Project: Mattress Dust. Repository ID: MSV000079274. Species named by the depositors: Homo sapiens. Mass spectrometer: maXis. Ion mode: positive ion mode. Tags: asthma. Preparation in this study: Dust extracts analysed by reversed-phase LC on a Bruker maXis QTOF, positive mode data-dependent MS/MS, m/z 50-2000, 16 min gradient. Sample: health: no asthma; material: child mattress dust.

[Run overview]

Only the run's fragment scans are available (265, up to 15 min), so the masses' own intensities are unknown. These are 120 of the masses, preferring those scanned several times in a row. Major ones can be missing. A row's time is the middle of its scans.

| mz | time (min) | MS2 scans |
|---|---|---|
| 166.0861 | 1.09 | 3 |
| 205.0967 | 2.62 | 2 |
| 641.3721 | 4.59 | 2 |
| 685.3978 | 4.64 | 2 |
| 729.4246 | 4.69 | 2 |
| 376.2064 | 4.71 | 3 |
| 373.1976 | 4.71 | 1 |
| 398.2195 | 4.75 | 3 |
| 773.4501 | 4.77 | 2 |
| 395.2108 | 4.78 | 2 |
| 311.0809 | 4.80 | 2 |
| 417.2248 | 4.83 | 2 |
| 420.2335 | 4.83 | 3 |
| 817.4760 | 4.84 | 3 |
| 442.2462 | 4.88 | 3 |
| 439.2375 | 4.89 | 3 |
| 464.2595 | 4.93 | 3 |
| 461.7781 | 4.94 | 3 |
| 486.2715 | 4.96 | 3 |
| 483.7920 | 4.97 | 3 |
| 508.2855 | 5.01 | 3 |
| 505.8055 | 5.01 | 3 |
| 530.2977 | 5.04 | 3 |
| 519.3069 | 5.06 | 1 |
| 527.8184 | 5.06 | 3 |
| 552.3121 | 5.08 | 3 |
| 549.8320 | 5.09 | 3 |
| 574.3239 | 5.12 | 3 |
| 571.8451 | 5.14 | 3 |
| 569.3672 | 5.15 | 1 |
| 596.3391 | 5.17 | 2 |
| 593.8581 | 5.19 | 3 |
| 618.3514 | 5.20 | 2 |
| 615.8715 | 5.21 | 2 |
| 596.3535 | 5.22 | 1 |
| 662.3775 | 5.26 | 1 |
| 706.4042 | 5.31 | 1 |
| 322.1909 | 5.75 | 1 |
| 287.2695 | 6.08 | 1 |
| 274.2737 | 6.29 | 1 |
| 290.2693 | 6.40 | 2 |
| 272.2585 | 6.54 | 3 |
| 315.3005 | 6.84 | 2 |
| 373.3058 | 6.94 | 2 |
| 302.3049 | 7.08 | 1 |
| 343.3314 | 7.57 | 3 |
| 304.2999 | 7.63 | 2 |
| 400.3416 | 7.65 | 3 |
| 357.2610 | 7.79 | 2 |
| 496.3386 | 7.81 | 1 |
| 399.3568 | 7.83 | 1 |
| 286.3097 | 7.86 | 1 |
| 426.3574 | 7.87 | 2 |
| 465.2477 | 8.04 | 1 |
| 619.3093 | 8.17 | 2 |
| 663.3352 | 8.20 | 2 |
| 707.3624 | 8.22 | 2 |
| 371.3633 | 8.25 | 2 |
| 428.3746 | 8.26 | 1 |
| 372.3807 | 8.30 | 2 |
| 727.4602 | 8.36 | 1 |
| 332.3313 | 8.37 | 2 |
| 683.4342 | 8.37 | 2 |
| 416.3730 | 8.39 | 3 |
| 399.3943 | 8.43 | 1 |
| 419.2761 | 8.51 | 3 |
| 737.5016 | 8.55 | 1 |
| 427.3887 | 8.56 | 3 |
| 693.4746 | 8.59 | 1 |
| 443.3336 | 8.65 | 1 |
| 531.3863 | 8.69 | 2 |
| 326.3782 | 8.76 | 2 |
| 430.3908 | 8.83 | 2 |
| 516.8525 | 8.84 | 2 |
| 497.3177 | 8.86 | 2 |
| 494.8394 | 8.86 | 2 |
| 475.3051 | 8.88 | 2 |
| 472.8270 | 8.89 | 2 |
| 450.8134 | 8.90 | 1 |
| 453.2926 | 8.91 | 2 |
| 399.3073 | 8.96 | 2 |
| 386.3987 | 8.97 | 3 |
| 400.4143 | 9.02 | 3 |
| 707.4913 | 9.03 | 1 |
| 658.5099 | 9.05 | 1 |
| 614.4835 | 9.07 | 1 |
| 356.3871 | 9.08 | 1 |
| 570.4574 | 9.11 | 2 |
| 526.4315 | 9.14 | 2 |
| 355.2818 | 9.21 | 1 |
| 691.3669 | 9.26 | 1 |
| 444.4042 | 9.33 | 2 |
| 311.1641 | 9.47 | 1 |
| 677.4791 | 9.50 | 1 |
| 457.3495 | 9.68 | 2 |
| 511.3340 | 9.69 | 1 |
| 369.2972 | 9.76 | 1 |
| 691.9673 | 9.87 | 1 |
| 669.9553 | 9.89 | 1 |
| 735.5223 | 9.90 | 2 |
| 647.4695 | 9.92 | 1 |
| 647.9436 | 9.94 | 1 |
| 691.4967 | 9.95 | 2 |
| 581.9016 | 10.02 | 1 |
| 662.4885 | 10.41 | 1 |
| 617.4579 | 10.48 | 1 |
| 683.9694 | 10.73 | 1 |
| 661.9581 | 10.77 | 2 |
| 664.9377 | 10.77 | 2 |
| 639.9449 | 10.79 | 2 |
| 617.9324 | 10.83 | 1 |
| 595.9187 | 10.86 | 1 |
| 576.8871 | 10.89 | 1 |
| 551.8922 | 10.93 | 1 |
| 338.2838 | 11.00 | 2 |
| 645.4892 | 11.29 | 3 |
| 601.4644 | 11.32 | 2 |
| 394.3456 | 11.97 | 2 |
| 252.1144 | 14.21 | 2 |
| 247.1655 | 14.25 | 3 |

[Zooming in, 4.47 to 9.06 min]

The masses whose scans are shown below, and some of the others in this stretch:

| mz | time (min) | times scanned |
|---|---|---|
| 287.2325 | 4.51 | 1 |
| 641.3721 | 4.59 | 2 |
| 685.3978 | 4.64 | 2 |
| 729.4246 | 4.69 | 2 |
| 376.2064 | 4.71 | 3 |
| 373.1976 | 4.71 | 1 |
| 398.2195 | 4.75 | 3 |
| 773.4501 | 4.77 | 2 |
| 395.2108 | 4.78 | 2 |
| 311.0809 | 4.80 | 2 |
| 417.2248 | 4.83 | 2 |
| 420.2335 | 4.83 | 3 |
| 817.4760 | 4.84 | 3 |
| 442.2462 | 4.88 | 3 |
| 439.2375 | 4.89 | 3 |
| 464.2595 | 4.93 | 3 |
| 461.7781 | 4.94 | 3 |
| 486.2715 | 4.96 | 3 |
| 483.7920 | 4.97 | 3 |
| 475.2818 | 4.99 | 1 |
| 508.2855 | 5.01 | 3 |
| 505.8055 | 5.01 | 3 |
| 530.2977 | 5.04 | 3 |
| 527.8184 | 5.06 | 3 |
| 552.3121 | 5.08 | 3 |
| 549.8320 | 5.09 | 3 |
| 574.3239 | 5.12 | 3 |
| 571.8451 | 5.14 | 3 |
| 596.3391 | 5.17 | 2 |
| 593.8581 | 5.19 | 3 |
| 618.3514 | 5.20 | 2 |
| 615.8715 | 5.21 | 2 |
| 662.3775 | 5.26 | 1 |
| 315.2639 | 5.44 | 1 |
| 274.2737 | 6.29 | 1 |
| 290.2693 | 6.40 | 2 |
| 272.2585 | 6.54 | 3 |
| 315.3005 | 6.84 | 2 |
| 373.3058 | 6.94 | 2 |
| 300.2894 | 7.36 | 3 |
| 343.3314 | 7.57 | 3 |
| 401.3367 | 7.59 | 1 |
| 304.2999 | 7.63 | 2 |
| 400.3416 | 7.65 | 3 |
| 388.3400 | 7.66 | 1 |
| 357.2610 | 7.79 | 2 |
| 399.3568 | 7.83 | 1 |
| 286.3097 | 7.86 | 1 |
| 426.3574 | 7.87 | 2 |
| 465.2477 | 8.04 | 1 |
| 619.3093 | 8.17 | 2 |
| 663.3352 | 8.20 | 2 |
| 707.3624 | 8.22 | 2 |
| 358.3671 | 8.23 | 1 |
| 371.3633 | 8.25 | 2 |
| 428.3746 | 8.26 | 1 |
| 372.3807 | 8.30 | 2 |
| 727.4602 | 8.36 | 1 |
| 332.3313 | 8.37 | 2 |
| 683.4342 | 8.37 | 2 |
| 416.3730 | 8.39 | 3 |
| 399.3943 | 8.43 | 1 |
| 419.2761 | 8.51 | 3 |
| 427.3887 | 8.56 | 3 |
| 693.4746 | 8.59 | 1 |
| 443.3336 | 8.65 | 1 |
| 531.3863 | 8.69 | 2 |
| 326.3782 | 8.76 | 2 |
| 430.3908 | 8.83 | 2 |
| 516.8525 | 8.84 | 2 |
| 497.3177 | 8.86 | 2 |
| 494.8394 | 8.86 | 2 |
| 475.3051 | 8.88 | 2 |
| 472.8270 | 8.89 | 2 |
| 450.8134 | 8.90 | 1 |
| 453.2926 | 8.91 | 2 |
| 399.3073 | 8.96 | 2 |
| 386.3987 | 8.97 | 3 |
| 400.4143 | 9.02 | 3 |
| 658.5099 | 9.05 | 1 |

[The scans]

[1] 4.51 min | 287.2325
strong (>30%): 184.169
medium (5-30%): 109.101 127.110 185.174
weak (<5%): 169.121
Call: [M+H]+ of C15H30N2O3, probably carboxymethyl-dimethyl-[3-(octanoylamino)propyl]azanium, CCCCCCCC(=O)NCCC[N+](C)(C)CC(=O)[O-].
Candidates for C15H30N2O3 [M+H]+, with the chance of each:
  carboxymethyl-dimethyl-[3-(octanoylamino)propyl]azanium, CCCCCCCC(=O)NCCC[N+](C)(C)CC(=O)[O-] 0.82
  not listed 0.18
Assigned peaks:
  109.101: C8H13+ loss of C7H18N2O3
  127.110: C8H15O+ from *C(=O)CCCCCCC
  184.169: C11H22NO+ from *CCCNC(=O)CCCCCCC

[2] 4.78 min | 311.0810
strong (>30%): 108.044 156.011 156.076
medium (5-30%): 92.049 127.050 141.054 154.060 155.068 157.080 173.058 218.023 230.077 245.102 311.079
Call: [M+H]+ of C12H14N4O4S, probably Sulfadimethoxine, COc1cc(NS(=O)(=O)c2ccc(N)cc2)nc(OC)n1.
Candidates for C12H14N4O4S [M+H]+, with the chance of each:
  Sulfadimethoxine, COc1cc(NS(=O)(=O)c2ccc(N)cc2)nc(OC)n1 0.79
  sulphamoprine, COc1cc(OC)nc(NS(=O)(=O)c2ccc(N)cc2)n1 0.09
  Sulfadoxine, COc1ncnc(NS(=O)(=O)c2ccc(N)cc2)c1OC 0.05
  not listed 0.07
Assigned peaks:
  92.049: C6H6N+ from *c1ccc(N)cc1
  108.044: C6H6NO+
  127.050: C5H7N2O2+ loss of C7H8N2O2S
  141.054: C7H9O3+ loss of C5H6N4OS
  154.060: C6H8N3O2+ from *Nc1cc(OC)nc(OC)n1
  156.011: C6H6NO2S+ from *S(=O)(=O)c1ccc(N)cc1
  156.076: C6H10N3O2+ from *Nc1cc(OC)nc(OC)n1
  218.023: C6H8N3O4S+ from *S(=O)(=O)Nc1cc(OC)nc(OC)n1
  245.102: C12H13N4O2+ loss of H2O2S
  311.079: C12H15N4O4S+ precursor

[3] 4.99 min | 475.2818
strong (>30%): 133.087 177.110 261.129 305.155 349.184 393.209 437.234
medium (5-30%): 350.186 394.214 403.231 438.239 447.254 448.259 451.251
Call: Precursor loses C2H4 to 447.254.

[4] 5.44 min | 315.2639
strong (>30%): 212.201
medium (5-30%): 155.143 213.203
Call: [M+H]+ of C17H34N2O3; best candidate, uncertain: 2-[3-(decanoylamino)propyl-dimethylazaniumyl]acetate, CCCCCCCCCC(=O)NCCC[N+](C)(C)CC(=O)[O-].
Candidates for C17H34N2O3 [M+H]+, with the chance of each:
  2-[3-(decanoylamino)propyl-dimethylazaniumyl]acetate, CCCCCCCCCC(=O)NCCC[N+](C)(C)CC(=O)[O-] 0.54
  not listed 0.46
Assigned peaks:
  155.143: C10H19O+ loss of C7H16N2O2
  212.201: C13H26NO+ loss of C4H9NO2

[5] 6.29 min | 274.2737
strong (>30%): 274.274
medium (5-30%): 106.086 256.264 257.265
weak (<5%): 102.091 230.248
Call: Likely formula C16H35NO2 ([M+H]+, ion C16H36NO2+).
Candidates, with the chance of each:
  Lauryldiethanolamine, CCCCCCCCCCCCN(CCO)CCO as [M+H]+ 0.32
  Palmitic acid, CCCCCCCCCCCCCCCC(=O)O as [M+NH4]+ 0.07
  not listed 0.61
Assigned peaks:
  102.091: C5H12NO+ loss of C11H24O
  106.086: C4H12NO2+ loss of C12H24
  230.248: C14H32NO+ loss of C2H4O
  256.264: C16H34NO+ loss of H2O
  274.274: C16H36NO2+ precursor

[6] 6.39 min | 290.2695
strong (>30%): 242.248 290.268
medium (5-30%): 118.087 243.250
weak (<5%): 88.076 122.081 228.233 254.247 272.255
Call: Likely formula C16H35NO3 ([M+H]+, ion C16H36NO3+). Class: Organonitrogen compounds.
Candidates for C16H35NO3 [M+H]+, with the chance of each:
  N,N-bis(2-hydroxyethyl)dodecan-1-amine oxide, CCCCCCCCCCCC[N+]([O-])(CCO)CCO 0.46
  not listed 0.54
Assigned peaks:
  118.087: C5H12NO2+ loss of C11H24O
  242.248: C15H32NO+ loss of CH4O2
  290.268: C16H36NO3+ precursor

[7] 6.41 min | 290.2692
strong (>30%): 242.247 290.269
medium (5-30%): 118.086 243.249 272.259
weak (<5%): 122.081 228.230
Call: Likely formula C16H35NO3 ([M+H]+, ion C16H36NO3+). Class: Organonitrogen compounds.
Candidates for C16H35NO3 [M+H]+, with the chance of each:
  N,N-bis(2-hydroxyethyl)dodecan-1-amine oxide, CCCCCCCCCCCC[N+]([O-])(CCO)CCO 0.46
  not listed 0.54
Assigned peaks:
  118.086: C5H12NO2+ loss of C11H24O
  242.247: C15H32NO+ loss of CH4O2
  272.259: C16H34NO2+ loss of H2O
  290.269: C16H36NO3+ precursor

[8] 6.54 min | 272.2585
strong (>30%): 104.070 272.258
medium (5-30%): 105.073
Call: Ion formula C16H34NO2+; adduct and structure open.
Assigned peaks:
  104.070: C4H10NO2+ loss of C12H24
  272.258: C16H34NO2+ precursor

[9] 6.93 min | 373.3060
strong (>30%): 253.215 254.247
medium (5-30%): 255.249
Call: Tentatively CCCCCCCCCCCCCC(=O)NCCN(CCO)CC(=O)O or a related isomer (C20H40N2O4, [M+H]+).
Assigned peaks:
  253.215: C16H29O2+ loss of C4H12N2O2
  254.247: C16H32NO+ loss of C4H9NO3

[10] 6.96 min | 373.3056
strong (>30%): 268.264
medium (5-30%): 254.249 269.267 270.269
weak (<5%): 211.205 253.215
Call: Likely formula C20H40N2O4 ([M+H]+, ion C20H41N2O4+). This scan alone may not settle the call.
Candidates for C20H40N2O4 [M+H]+, with the chance of each:
  CCCCCCCCCCCCCC(=O)NCCN(CCO)CC(=O)O 0.39
  not listed 0.61
Assigned peaks:
  254.249: C16H32NO+ loss of C4H9NO3
  268.264: C17H34NO+ loss of C3H7NO3

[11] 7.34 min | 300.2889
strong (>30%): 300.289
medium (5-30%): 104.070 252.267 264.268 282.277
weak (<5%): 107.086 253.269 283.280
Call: Ion formula C18H38NO2+; adduct and structure open. This scan alone may not settle the call.
Assigned peaks:
  104.070: C4H10NO2+ loss of C14H28
  107.086: C8H11+
  252.267: C17H34N+ loss of CH4O2
  264.268: C18H34N+ loss of 2 H2O
  282.277: C18H36NO+ loss of H2O
  300.289: C18H38NO2+ precursor

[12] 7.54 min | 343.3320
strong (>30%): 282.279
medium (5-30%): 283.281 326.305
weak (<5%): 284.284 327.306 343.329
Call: Likely formula C20H42N2O2 ([M+H]+, ion C20H43N2O2+).
Assigned peaks:
  282.279: C18H36NO+ loss of C2H7NO
  326.305: C20H40NO2+ loss of NH3
  343.329: C20H43N2O2+ precursor

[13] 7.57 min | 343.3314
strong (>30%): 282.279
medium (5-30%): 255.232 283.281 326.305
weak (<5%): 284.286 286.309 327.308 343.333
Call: Likely formula C20H42N2O2 ([M+H]+, ion C20H43N2O2+).
Assigned peaks:
  255.232: C16H31O2+ loss of C4H12N2
  282.279: C18H36NO+ loss of C2H7NO
  326.305: C20H40NO2+ loss of NH3
  343.333: C20H43N2O2+ precursor

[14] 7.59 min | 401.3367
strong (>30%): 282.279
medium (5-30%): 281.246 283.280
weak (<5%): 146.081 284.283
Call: Tentatively CCCCCCCCCCCCCCCC(=O)NCCN(CCO)CC(=O)O or a related isomer (C22H44N2O4, [M+H]+). Class: Carboxylic acids and derivatives.
Assigned peaks:
  281.246: C18H33O2+ loss of C4H12N2O2
  282.279: C18H36NO+ loss of C4H9NO3

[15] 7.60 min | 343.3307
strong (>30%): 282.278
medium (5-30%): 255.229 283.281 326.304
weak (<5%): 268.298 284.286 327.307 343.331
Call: Likely formula C20H42N2O2 ([M+H]+, ion C20H43N2O2+).
Assigned peaks:
  255.229: C16H31O2+ loss of C4H12N2
  282.278: C18H36NO+ loss of C2H7NO
  326.304: C20H40NO2+ loss of NH3
  343.331: C20H43N2O2+ precursor

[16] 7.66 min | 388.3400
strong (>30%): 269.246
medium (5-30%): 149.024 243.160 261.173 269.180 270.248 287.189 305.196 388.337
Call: Ion formula C22H46NO4+; adduct and structure open. This scan alone may not settle the call.
Assigned peaks:
  269.246: C17H33O2+ loss of C5H13NO2

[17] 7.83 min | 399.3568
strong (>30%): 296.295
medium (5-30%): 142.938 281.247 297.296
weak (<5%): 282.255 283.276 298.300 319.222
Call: Likely pendecamaine, CCCCCCCCCCCCCCCC(=O)NCCC[N+](C)(C)CC(=O)[O-] or a close isomer (C23H46N2O3, [M+H]+). Class: Carboxylic acids and derivatives.
Assigned peaks:
  281.247: C18H33O2+ loss of C5H14N2O
  296.295: C19H38NO+ loss of C4H9NO2

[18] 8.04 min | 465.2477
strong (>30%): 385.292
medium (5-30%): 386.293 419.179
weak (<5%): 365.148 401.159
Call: Tentatively CCCCCCCCCCCCOCCOCCOCCOCCOS(=O)(=O)O or a related isomer (C20H42O8S, [M+Na]+).
Assigned peaks:
  385.292: C20H42NaO5+ loss of SO3

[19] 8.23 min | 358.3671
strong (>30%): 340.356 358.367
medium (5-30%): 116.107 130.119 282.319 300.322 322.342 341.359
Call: Tentative composition C22H48NO2+.
Assigned peaks:
  116.107: C6H14NO+
  340.356: C22H46NO+ loss of H2O
  358.367: C22H48NO2+ precursor

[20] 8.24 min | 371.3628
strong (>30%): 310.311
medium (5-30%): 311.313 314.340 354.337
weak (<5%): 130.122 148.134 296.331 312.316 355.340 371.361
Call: Likely formula C22H46N2O2 ([M+H]+, ion C22H47N2O2+).
Assigned peaks:
  296.331: C20H42N+ loss of C2H5NO2
  310.311: C20H40NO+ loss of C2H7NO
  314.340: C20H44NO+ loss of C2H3NO
  354.337: C22H44NO2+ loss of NH3
  371.361: C22H47N2O2+ precursor

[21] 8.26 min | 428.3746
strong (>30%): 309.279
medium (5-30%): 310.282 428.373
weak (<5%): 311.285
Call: Tentatively CCCCCCCCC=CCCCCCCCC(=O)OCC[N+](C)(CCO)CCO or a related isomer (C25H50NO4, [M]+).
Assigned peaks:
  309.279: C20H37O2+ loss of C5H13NO2
  428.373: C25H50NO4+ precursor

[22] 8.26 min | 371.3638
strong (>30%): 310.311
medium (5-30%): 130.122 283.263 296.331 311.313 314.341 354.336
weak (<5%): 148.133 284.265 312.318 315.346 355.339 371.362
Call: Likely formula C22H46N2O2 ([M+H]+, ion C22H47N2O2+).
Assigned peaks:
  130.122: C7H16NO+
  148.133: C7H18NO2+
  283.263: C18H35O2+ loss of C4H12N2
  296.331: C20H42N+ loss of C2H5NO2
  310.311: C20H40NO+ loss of C2H7NO
  314.341: C20H44NO+ loss of C2H3NO
  354.336: C22H44NO2+ loss of NH3
  371.362: C22H47N2O2+ precursor

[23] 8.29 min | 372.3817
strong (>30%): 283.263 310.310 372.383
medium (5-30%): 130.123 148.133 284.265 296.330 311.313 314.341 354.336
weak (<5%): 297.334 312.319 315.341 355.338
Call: Ranked ion formulas (unconfirmed): C23H50NO2+, score 0.13. Small ions: 148.133 C7H18NO2+.

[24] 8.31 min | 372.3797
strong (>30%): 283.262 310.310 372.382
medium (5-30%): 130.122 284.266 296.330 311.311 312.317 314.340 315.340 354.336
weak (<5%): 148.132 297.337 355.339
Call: Ranked ion formulas (unconfirmed): C23H50NO2+, score 0.16.

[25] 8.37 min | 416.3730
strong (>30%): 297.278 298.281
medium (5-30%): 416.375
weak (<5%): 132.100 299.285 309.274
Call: Tentative composition C24H50NO4+.
Candidates for C24H50NO4 [M]+, with the chance of each:
  CCCCCCCCCCCCCCCCC(=O)OCC[N+](C)(CCO)CCO (in silico) 0.11
  not listed 0.89
Assigned peaks:
  297.278: C19H37O2+ loss of C5H13NO2
  416.375: C24H50NO4+ precursor

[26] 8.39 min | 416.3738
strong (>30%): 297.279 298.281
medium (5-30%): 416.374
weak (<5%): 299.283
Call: Tentative composition C24H50NO4+.
Candidates for C24H50NO4 [M]+, with the chance of each:
  CCCCCCCCCCCCCCCCC(=O)OCC[N+](C)(CCO)CCO (in silico) 0.11
  not listed 0.89
Assigned peaks:
  297.279: C19H37O2+ loss of C5H13NO2
  416.374: C24H50NO4+ precursor

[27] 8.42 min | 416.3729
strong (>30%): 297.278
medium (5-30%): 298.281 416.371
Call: Tentative composition C24H50NO4+.
Assigned peaks:
  297.278: C19H37O2+ loss of C5H13NO2
  416.371: C24H50NO4+ precursor

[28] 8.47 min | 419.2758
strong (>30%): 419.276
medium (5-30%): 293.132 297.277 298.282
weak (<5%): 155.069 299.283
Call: Tentative composition C23H40NaO5+. This ion alone may not settle the call.

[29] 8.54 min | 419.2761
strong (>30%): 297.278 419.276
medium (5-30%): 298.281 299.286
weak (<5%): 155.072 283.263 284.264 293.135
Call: Tentative composition C23H40NaO5+. This ion alone may not settle the call.
Assigned peaks:
  155.072: C8H11O3+
  283.263: C18H35O2+ loss of C5H5NaO3
  293.135: C14H22NaO5+ loss of C9H18
  297.278: C19H37O2+ loss of C4H3NaO3
  419.276: C23H40NaO5+ precursor

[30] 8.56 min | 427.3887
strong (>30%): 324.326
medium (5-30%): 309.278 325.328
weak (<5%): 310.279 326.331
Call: Tentatively carboxymethyl-dimethyl-[3-(octadecanoylamino)propyl]azanium, CCCCCCCCCCCCCCCCCC(=O)NCCC[N+](C)(C)CC(=O)[O-] or a related isomer (C25H50N2O3, [M+H]+).
Assigned peaks:
  309.278: C20H37O2+ loss of C5H14N2O
  324.326: C21H42NO+ loss of C4H9NO2

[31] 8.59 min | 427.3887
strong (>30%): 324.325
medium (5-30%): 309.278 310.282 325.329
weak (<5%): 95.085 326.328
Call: Tentatively carboxymethyl-dimethyl-[3-(octadecanoylamino)propyl]azanium, CCCCCCCCCCCCCCCCCC(=O)NCCC[N+](C)(C)CC(=O)[O-] or a related isomer (C25H50N2O3, [M+H]+).
Assigned peaks:
  309.278: C20H37O2+ loss of C5H14N2O
  324.325: C21H42NO+ loss of C4H9NO2

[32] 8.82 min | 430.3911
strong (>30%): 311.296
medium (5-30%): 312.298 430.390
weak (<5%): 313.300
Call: Tentatively bis(2-hydroxyethyl)-methyl-(2-octadecanoyloxyethyl)azanium, CCCCCCCCCCCCCCCCCC(=O)OCC[N+](C)(CCO)CCO or a related isomer (C25H52NO4, [M]+).
Assigned peaks:
  311.296: C20H39O2+ loss of C5H13NO2
  430.390: C25H52NO4+ precursor

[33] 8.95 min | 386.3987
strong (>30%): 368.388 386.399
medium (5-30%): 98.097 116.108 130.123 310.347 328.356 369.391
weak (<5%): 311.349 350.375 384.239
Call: Tentatively 1-[2-hydroxypropyl(octadecyl)amino]propan-2-ol, CCCCCCCCCCCCCCCCCCN(CC(C)O)CC(C)O or a related isomer (C24H51NO2, [M+H]+). Class: Organonitrogen compounds.
Assigned peaks:
  98.097: C6H12N+
  116.108: C6H14NO+
  130.123: C7H16NO+
  310.347: C21H44N+ loss of C3H8O2
  328.356: C21H46NO+ loss of C3H6O
  350.375: C24H48N+ loss of 2 H2O
  368.388: C24H50NO+ loss of H2O
  386.399: C24H52NO2+ precursor

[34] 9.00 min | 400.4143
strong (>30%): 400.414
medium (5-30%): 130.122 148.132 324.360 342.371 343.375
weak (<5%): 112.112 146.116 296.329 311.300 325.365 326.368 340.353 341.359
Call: Likely formula C25H54NO2 ([M]+, ion C25H54NO2+). Class: Organonitrogen compounds.
Assigned peaks:
  112.112: C7H14N+
  130.122: C7H16NO+
  146.116: C7H16NO2+
  148.132: C7H18NO2+
  296.329: C20H42N+ loss of C5H12O2
  324.360: C22H46N+ loss of C3H8O2
  342.371: C22H48NO+ loss of C3H6O
  400.414: C25H54NO2+ precursor

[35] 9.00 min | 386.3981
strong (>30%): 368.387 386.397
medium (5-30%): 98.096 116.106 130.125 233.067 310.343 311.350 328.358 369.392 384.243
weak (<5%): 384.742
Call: Tentative composition C24H52NO2+.
Candidates for C24H51NO2 [M+H]+, with the chance of each:
  1-[2-hydroxypropyl(octadecyl)amino]propan-2-ol, CCCCCCCCCCCCCCCCCCN(CC(C)O)CC(C)O 0.11
  not listed 0.89
Assigned peaks:
  98.096: C6H12N+
  116.106: C6H14NO+
  310.343: C21H44N+ loss of C3H8O2
  328.358: C21H46NO+ loss of C3H6O
  368.387: C24H50NO+ loss of H2O
  386.397: C24H52NO2+ precursor

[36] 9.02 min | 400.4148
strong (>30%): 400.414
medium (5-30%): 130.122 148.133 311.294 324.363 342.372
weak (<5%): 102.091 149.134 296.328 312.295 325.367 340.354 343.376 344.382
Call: Likely formula C25H54NO2 ([M]+, ion C25H54NO2+). Class: Organonitrogen compounds.
Candidates for C25H54NO2 [M]+, with the chance of each:
  bis(2-hydroxypropyl)-methyl-octadecylazanium, CCCCCCCCCCCCCCCCCC[N+](C)(CC(C)O)CC(C)O 0.43
  CCCCCCCCCCCCCCCCCC[N+](C)(CCCO)CCCO (in silico) 0.07
  not listed 0.50
Assigned peaks:
  102.091: C5H12NO+
  130.122: C7H16NO+
  148.133: C7H18NO2+
  296.328: C20H42N+ loss of C5H12O2
  324.363: C22H46N+ loss of C3H8O2
  340.354: C22H46NO+ loss of C3H8O
  342.372: C22H48NO+ loss of C3H6O
  400.414: C25H54NO2+ precursor

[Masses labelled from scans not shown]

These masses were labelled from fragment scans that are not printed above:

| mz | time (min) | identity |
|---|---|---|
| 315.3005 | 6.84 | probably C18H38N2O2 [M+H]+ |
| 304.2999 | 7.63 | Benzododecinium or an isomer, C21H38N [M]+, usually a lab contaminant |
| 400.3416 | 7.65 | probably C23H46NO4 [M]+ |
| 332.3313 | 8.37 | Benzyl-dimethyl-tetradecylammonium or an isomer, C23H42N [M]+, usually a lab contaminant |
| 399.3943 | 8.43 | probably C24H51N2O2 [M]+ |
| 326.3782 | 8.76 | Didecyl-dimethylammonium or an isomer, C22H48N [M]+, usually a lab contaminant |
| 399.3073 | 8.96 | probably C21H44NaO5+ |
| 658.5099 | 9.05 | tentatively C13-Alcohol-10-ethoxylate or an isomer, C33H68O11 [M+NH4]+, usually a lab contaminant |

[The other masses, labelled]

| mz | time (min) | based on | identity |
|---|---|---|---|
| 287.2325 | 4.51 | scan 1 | likely carboxymethyl-dimethyl-[3-(octanoylamino)propyl]azanium, C15H30N2O3 [M+H]+, usually a lab contaminant |
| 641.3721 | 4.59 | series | likely a PEG-type polymer or detergent, one of a series 44.026 Da apart in neutral mass |
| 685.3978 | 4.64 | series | likely a PEG-type polymer or detergent, one of a series 44.026 Da apart in neutral mass |
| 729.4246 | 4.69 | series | likely a PEG-type polymer or detergent, one of a series 44.026 Da apart in neutral mass |
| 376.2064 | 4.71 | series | likely a PEG-type polymer or detergent, one of a series 44.026 Da apart in neutral mass |
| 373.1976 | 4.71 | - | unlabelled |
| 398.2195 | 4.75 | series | likely a PEG-type polymer or detergent, one of a series 44.026 Da apart in neutral mass |
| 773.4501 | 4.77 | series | likely a PEG-type polymer or detergent, one of a series 44.026 Da apart in neutral mass |
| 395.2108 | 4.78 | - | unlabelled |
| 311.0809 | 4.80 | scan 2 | likely Sulfadimethoxine, C12H14N4O4S [M+H]+, often an added standard |
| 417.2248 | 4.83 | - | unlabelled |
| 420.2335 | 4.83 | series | likely a PEG-type polymer or detergent, one of a series 44.026 Da apart in neutral mass |
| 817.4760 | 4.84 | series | likely a PEG-type polymer or detergent, one of a series 44.026 Da apart in neutral mass |
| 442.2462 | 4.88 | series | likely a PEG-type polymer or detergent, one of a series 44.026 Da apart in neutral mass |
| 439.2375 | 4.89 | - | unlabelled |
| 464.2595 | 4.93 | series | likely a PEG-type polymer or detergent, one of a series 44.026 Da apart in neutral mass |
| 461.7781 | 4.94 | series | likely a PEG-type polymer or detergent, one of a series 44.026 Da apart in neutral mass |
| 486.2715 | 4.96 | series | likely a PEG-type polymer or detergent, one of a series 44.026 Da apart in neutral mass |
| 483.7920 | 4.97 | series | likely a PEG-type polymer or detergent, one of a series 44.026 Da apart in neutral mass |
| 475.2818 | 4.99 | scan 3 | unlabelled |
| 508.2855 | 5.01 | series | likely a PEG-type polymer or detergent, one of a series 44.026 Da apart in neutral mass |
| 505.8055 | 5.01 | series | likely a PEG-type polymer or detergent, one of a series 44.026 Da apart in neutral mass |
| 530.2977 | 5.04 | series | likely a PEG-type polymer or detergent, one of a series 44.026 Da apart in neutral mass |
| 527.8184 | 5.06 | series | likely a PEG-type polymer or detergent, one of a series 44.026 Da apart in neutral mass |
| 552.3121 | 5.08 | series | likely a PEG-type polymer or detergent, one of a series 44.026 Da apart in neutral mass |
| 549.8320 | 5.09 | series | likely a PEG-type polymer or detergent, one of a series 44.026 Da apart in neutral mass |
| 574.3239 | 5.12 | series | likely a PEG-type polymer or detergent, one of a series 44.026 Da apart in neutral mass |
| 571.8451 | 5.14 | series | likely a PEG-type polymer or detergent, one of a series 44.026 Da apart in neutral mass |
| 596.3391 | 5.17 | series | likely a PEG-type polymer or detergent, one of a series 44.026 Da apart in neutral mass |
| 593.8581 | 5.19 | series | likely a PEG-type polymer or detergent, one of a series 44.026 Da apart in neutral mass |
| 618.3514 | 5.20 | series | likely a PEG-type polymer or detergent, one of a series 44.026 Da apart in neutral mass |
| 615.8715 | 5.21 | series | likely a PEG-type polymer or detergent, one of a series 44.026 Da apart in neutral mass |
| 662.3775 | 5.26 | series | likely a PEG-type polymer or detergent, one of a series 44.026 Da apart in neutral mass |
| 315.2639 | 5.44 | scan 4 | tentatively 2-[3-(decanoylamino)propyl-dimethylazaniumyl]acetate, C17H34N2O3 [M+H]+, usually a lab contaminant |
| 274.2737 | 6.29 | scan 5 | probably C16H35NO2 [M+H]+ |
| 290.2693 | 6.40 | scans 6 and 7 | probably C16H35NO3 [M+H]+ |
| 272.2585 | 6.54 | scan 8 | C16H34NO2+ |
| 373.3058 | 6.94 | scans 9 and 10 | tentatively CCCCCCCCCCCCCC(=O)NCCN(CCO)CC(=O)O or an isomer, C20H40N2O4 [M+H]+, usually a lab contaminant |
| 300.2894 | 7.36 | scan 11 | probably C18H38NO2+ |
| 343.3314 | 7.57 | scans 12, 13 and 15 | probably C20H42N2O2 [M+H]+ |
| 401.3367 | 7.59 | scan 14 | tentatively CCCCCCCCCCCCCCCC(=O)NCCN(CCO)CC(=O)O or an isomer, C22H44N2O4 [M+H]+, usually a lab contaminant |
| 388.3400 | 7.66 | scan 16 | probably C22H46NO4+ |
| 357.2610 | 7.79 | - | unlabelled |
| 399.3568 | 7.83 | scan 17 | likely pendecamaine or an isomer, C23H46N2O3 [M+H]+, usually a lab contaminant |
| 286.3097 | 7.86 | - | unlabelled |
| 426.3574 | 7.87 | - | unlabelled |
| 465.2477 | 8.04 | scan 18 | tentatively CCCCCCCCCCCCOCCOCCOCCOCCOS(=O)(=O)O or an isomer, C20H42O8S [M+Na]+, usually a lab contaminant |
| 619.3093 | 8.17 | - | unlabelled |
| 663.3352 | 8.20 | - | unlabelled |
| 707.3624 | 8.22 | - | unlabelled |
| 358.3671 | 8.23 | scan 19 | tentatively C22H48NO2+ |
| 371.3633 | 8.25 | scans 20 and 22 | probably C22H46N2O2 [M+H]+ |
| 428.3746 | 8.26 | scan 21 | tentatively CCCCCCCCC=CCCCCCCCC(=O)OCC[N+](C)(CCO)CCO or an isomer, C25H50NO4 [M]+, usually a lab contaminant |
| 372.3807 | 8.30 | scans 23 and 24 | unlabelled |
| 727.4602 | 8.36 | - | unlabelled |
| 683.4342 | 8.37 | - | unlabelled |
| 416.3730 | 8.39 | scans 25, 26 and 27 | tentatively C24H50NO4+ |
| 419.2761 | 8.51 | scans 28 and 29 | tentatively C23H40NaO5+ |
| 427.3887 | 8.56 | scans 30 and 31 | tentatively carboxymethyl-dimethyl-[3-(octadecanoylamino)propyl]azanium or an isomer, C25H50N2O3 [M+H]+, usually a lab contaminant |
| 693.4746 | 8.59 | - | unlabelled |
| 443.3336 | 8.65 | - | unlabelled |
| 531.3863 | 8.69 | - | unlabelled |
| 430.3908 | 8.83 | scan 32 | tentatively bis(2-hydroxyethyl)-methyl-(2-octadecanoyloxyethyl)azanium or an isomer, C25H52NO4 [M]+, usually a lab contaminant |
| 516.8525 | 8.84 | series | likely a PEG-type polymer or detergent, one of a series 44.026 Da apart in neutral mass |
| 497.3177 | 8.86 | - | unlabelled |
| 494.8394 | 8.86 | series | likely a PEG-type polymer or detergent, one of a series 44.026 Da apart in neutral mass |
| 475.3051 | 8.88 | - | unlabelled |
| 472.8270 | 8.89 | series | likely a PEG-type polymer or detergent, one of a series 44.026 Da apart in neutral mass |
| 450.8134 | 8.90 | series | likely a PEG-type polymer or detergent, one of a series 44.026 Da apart in neutral mass |
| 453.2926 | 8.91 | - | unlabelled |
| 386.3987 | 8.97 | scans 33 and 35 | tentatively 1-[2-hydroxypropyl(octadecyl)amino]propan-2-ol or an isomer, C24H51NO2 [M+H]+ |
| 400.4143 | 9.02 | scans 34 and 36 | probably C25H54NO2 [M]+ |